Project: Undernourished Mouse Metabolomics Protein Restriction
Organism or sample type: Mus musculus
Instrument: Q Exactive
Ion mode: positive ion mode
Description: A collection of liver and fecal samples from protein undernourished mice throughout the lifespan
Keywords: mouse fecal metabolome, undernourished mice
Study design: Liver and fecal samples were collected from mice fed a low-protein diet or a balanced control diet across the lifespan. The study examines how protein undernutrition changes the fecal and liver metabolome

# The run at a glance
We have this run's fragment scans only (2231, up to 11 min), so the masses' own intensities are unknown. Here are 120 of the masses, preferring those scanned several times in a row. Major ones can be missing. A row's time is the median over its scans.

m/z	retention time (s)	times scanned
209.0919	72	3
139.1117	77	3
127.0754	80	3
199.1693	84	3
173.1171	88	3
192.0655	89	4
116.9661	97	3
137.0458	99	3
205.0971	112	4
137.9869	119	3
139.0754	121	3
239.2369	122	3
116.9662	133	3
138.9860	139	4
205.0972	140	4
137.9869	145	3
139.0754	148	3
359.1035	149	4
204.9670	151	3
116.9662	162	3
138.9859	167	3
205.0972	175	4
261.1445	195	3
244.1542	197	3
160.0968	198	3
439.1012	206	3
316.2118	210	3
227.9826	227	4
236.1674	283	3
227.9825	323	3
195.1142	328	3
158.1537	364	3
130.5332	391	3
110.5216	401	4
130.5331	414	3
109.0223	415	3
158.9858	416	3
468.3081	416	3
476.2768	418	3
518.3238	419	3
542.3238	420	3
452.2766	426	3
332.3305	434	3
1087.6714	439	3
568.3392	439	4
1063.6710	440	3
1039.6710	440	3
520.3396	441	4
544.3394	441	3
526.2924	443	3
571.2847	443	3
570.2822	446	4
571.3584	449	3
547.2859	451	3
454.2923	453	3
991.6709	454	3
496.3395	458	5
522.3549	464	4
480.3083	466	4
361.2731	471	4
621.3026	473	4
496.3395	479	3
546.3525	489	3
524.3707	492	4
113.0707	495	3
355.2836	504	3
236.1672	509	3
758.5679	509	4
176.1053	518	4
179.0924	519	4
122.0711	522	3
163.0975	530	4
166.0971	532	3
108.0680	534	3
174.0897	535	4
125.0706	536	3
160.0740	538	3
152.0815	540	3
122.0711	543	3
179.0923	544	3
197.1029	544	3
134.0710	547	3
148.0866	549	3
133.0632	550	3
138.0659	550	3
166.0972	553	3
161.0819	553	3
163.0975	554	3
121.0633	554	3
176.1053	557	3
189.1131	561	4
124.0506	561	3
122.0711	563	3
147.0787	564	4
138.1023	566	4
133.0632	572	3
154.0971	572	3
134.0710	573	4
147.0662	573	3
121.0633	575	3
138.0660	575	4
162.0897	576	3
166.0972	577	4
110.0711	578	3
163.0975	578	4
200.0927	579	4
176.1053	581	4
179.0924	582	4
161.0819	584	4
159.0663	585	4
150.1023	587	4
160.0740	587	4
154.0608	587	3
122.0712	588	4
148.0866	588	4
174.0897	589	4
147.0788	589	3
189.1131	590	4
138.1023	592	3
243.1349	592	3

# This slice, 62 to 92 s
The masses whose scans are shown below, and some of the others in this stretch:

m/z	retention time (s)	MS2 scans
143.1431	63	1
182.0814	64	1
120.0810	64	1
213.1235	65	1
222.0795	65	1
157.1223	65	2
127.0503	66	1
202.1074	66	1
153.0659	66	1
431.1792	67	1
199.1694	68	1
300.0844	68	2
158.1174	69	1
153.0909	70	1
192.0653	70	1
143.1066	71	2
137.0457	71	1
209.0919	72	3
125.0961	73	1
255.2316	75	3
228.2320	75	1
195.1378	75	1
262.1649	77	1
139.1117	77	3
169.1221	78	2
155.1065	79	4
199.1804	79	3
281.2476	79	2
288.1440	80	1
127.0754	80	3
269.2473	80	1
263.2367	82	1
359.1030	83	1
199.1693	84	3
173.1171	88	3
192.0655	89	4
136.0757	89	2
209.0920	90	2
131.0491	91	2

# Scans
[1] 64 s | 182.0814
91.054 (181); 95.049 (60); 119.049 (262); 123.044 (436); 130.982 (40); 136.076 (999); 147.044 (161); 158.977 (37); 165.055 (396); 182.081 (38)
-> Assigned product ions: 165.055 C9H9O3+, 147.044 C9H7O2+, 136.076 C8H10NO+, 123.044 C7H7O2+, 119.049 C8H7O+, 91.054 C7H7+. The ion is C9H12NO3+. Estimated probability 1.00.

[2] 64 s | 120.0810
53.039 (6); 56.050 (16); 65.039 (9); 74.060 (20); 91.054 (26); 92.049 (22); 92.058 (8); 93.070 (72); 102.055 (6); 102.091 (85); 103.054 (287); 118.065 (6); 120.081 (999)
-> Fragments: 103.054 C8H7+, 93.070 C7H9+, 91.054 C7H7+. The ion is C8H10N+. Estimated probability 1.00.

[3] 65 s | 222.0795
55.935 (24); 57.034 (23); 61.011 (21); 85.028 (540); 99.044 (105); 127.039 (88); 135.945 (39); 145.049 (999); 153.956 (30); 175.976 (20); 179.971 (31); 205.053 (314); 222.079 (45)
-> Assigned ions: 205.053 C8H13O4S+, 145.049 C6H9O4+, 99.044 C5H7O2+, 85.028 C4H5O2+. The ion is C8H16NO4S+. Estimated probability 0.97.

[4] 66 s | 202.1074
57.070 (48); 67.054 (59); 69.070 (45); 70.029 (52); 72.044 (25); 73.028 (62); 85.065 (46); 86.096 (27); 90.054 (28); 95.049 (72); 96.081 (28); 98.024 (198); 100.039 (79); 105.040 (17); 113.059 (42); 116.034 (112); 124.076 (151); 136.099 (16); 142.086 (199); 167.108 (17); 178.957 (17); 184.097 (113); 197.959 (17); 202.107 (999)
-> The ion is C9H16NO4+. Estimated probability 1.00.

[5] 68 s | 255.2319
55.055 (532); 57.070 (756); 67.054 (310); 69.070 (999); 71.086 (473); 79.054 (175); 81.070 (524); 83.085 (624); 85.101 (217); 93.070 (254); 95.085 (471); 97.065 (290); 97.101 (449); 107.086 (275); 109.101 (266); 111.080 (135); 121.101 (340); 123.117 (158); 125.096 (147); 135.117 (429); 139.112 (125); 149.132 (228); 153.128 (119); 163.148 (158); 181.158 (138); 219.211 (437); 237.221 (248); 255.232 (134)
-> The ion is C16H31O2+. Estimated probability 1.00. Class: Fatty Acyls.

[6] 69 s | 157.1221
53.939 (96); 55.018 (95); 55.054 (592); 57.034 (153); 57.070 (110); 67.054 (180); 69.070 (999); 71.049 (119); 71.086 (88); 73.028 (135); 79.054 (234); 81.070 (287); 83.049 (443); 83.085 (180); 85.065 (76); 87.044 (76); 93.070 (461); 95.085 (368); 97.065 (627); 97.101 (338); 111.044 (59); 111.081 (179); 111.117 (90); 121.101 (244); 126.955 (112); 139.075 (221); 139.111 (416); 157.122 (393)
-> Likely formula C9H16O2 ([M+H]+, ion C9H17O2+). Estimated probability 0.94. Class: Lactones.
Possible structures for C9H16O2 [M+H]+ (probability):
- Hept-trans-2-en-1-yl acetate, CCCCC=CCOC(C)=O (7%)
- hex-2-en-1-yl propanoate, CCCC=CCOC(=O)CC (6%)
- Delta-nonalactone, CCCCC1CCCC(=O)O1 (4%)
- Allyl hexanoate, C=CCOC(=O)CCCCC (3%)
- not listed (80%)

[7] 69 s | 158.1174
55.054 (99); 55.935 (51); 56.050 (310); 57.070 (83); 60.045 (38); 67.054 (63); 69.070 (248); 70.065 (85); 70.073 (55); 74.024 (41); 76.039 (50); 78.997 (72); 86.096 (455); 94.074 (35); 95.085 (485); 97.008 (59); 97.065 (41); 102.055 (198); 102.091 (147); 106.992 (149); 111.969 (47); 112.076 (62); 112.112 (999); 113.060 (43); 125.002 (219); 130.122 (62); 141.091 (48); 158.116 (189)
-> Peaks explained: 112.112 C7H14N+, 95.085 C7H11+, 86.096 C5H12N+. The ion is C8H16NO2+. Estimated probability 1.00.
Possible structures for C8H15NO2 [M+H]+ (probability):
- 2-aminooct-4-enoic acid, CCCC=CCC(N)C(=O)O (13%)
- 2-amino-6-methylhept-5-enoic acid, CC(C)=CCCC(N)C(=O)O (3%)
- not listed (84%)

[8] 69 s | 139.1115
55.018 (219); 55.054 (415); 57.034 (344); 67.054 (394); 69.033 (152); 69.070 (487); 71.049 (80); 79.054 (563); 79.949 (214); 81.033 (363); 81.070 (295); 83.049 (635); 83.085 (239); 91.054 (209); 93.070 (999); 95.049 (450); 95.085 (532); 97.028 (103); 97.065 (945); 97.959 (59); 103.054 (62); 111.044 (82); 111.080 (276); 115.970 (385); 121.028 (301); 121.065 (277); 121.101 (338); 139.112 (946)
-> The ion is C9H15O+. Estimated probability 1.00.

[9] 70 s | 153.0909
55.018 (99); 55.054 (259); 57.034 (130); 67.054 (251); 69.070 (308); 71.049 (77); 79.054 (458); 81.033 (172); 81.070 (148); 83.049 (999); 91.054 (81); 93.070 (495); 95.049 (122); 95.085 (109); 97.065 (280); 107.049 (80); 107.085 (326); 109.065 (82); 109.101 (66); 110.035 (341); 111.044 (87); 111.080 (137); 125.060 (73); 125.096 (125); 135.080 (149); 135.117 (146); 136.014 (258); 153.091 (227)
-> The ion is C9H13O2+. Estimated probability 1.00.

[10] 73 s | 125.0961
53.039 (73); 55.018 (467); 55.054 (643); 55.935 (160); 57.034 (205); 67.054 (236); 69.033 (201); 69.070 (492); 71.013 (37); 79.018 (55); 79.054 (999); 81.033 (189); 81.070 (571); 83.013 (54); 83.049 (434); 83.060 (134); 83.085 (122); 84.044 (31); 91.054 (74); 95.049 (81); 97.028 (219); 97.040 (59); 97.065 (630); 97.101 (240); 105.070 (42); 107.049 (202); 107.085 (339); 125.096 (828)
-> The ion is C8H13O+. Estimated probability 1.00.

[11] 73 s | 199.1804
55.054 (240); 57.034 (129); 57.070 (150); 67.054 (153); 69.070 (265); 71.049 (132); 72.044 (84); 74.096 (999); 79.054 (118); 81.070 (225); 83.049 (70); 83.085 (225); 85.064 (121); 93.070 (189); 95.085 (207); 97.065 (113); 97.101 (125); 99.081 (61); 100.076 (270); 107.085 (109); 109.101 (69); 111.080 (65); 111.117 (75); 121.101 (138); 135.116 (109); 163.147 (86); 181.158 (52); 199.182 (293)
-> Likely formula C11H22N2O ([M+H]+, ion C11H23N2O+). Estimated probability 0.96.
Possible structures for C11H22N2O [M+H]+ (probability):
- 3-cyclohexyl-1,1-diethylurea, CCN(CC)C(=O)NC1CCCCC1 (14%)
- 3-(cyclopentylmethyl)-1,1-diethylurea, CCN(CC)C(=O)NCC1CCCC1 (3%)
- not listed (83%)

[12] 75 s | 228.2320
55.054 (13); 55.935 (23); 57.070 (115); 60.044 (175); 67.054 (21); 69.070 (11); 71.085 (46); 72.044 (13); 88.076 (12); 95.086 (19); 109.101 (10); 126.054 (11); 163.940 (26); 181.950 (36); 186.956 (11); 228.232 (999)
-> Likely formula C14H29NO ([M+H]+, ion C14H30NO+). Estimated probability 0.98.

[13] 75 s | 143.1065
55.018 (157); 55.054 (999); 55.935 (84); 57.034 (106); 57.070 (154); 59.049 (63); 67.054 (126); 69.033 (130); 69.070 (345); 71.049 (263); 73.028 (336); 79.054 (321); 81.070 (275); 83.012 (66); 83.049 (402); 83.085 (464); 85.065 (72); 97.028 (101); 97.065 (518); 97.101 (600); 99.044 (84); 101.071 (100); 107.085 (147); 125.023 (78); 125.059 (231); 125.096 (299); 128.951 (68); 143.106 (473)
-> Likely formula C8H14O2 ([M+H]+, ion C8H15O2+). Estimated probability 0.79.

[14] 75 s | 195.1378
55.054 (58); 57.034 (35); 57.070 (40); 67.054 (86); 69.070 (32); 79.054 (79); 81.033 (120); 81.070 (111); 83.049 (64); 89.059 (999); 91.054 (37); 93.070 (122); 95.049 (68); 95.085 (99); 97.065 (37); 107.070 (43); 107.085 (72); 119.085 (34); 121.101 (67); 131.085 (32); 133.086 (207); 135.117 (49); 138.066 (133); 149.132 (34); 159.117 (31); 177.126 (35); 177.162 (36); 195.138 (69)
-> The ion is C12H19O2+. Estimated probability 1.00.

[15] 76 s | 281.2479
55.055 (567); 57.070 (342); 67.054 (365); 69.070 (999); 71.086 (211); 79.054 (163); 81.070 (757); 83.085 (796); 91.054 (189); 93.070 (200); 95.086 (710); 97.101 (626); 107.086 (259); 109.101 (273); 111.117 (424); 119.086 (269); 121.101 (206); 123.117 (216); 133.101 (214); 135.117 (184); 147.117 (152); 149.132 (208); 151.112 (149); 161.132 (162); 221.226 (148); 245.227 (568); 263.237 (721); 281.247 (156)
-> The ion is C18H33O2+. Estimated probability 1.00. Class: Fatty Acyls.

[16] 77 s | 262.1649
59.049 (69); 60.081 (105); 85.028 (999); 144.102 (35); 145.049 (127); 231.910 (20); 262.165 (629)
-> Fragment formulas: 145.049 C6H9O4+, 85.028 C4H5O2+, 60.081 C3H10N+. [M+H]+ of CAR 5:0;O, C12H23NO5 (rule-based lipid annotation).

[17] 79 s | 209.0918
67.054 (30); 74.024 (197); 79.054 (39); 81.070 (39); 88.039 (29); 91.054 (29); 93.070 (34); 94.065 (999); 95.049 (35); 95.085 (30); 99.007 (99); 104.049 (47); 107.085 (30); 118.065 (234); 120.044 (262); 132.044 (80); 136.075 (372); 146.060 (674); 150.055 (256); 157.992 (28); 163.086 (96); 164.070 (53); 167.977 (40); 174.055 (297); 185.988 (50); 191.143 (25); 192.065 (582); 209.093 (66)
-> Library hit: Kynurenine; C10H12N2O3; [M+H]+; Nc1ccccc1C(=O)CC(N)C(=O)O.

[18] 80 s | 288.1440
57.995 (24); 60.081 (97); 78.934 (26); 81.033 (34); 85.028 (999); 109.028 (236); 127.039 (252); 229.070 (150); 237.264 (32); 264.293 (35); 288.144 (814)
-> Assigned ions: 127.039 C6H7O3+, 85.028 C4H5O2+. The ion is C13H22NO6+. Estimated probability 1.00. Class: Fatty Acyls.

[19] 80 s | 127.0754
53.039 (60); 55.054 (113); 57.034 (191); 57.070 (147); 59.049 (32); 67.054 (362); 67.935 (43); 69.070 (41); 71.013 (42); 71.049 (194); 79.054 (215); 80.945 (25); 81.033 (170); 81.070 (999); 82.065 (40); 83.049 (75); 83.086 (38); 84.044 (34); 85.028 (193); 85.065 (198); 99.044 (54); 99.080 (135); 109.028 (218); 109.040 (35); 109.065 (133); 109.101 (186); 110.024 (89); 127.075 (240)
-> The ion is C7H11O2+. Estimated probability 1.00.

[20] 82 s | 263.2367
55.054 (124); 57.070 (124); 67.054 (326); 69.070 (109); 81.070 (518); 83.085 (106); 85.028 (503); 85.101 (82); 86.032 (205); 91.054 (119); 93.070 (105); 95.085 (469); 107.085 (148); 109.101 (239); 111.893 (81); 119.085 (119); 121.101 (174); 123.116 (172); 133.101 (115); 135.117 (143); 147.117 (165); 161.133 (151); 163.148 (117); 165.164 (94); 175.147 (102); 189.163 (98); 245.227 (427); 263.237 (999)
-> Peaks explained: 95.085 C7H11+, 81.070 C6H9+. The ion is C18H31O+. Estimated probability 1.00.

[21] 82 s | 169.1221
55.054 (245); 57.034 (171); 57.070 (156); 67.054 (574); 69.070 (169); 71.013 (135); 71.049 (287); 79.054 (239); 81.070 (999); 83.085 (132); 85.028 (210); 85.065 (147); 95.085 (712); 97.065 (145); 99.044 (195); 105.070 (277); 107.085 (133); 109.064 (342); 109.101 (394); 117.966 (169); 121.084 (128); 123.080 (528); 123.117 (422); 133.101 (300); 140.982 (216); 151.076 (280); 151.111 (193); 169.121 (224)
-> Fragments: 95.085 C7H11+, 81.070 C6H9+. The ion is C10H17O2+. Estimated probability 1.00.

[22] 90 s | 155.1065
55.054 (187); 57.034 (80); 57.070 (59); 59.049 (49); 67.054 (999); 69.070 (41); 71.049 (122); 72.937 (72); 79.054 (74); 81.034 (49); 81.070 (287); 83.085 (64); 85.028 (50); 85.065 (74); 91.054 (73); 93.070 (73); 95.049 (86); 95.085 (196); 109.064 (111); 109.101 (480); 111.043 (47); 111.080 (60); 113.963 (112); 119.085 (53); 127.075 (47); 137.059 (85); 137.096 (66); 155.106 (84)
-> Likely formula C9H14O2 ([M+H]+, ion C9H15O2+). Estimated probability 0.84.

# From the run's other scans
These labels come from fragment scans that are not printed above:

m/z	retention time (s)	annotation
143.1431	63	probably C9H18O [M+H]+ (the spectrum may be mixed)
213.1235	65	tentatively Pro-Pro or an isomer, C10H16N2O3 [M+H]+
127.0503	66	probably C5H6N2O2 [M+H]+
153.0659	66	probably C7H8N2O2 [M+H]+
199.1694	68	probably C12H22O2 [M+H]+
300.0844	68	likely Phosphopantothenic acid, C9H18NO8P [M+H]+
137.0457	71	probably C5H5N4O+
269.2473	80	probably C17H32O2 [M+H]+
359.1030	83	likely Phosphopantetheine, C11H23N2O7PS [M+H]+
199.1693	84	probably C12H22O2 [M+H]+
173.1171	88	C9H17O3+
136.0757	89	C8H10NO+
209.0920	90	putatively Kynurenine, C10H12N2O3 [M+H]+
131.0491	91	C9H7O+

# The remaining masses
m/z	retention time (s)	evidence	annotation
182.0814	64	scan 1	C9H12NO3+
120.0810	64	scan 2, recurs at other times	C8H10N+ (perhaps background, or a peak's tail)
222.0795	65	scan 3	C8H16NO4S+
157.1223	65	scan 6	probably C9H16O2 [M+H]+
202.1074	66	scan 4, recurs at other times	C9H16NO4+ (perhaps background, or a peak's tail)
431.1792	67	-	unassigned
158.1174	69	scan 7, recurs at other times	C8H16NO2+ (perhaps background, or a peak's tail)
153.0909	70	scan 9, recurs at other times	C9H13O2+ (perhaps background, or a peak's tail)
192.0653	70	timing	probably [M+H-NH3]+ of the molecule that gives 209.0919 (putatively Kynurenine)
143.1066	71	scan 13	probably C8H14O2 [M+H]+
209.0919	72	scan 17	putatively Kynurenine, C10H12N2O3 [M+H]+
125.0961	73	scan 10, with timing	probably [M+H-H2O]+ of the molecule that gives 143.1066 (C8H14O2)
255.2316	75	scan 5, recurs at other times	C16H31O2+ (perhaps background, or a peak's tail)
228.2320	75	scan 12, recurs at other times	probably C14H29NO [M+H]+ (perhaps background, or a peak's tail)
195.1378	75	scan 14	C12H19O2+
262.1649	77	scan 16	CAR 5:0;O, C12H23NO5 [M+H]+
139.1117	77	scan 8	C9H15O+
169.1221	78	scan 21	C10H17O2+
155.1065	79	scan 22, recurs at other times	probably C9H14O2 [M+H]+ (perhaps background, or a peak's tail)
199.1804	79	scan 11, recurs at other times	probably C11H22N2O [M+H]+ (perhaps background, or a peak's tail)
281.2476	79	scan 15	C18H33O2+
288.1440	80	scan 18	C13H22NO6+
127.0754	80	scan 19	C7H11O2+
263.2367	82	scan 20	C18H31O+
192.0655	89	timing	probably [M+H-NH3]+ of the molecule that gives 209.0920 (putatively Kynurenine)

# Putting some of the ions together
- At 71 s, 2 masses probably come from one molecule, C8H14O2: 143.1066 [M+H]+ and 125.0961 [M+H-H2O]+.
- At 72 s, 2 masses probably come from one molecule, putatively Kynurenine (C10H12N2O3): 209.0919 [M+H]+ and 192.0653 [M+H-NH3]+.
- At 90 s, 2 masses probably come from one molecule, putatively Kynurenine (C10H12N2O3): 209.0920 [M+H]+ and 192.0655 [M+H-NH3]+.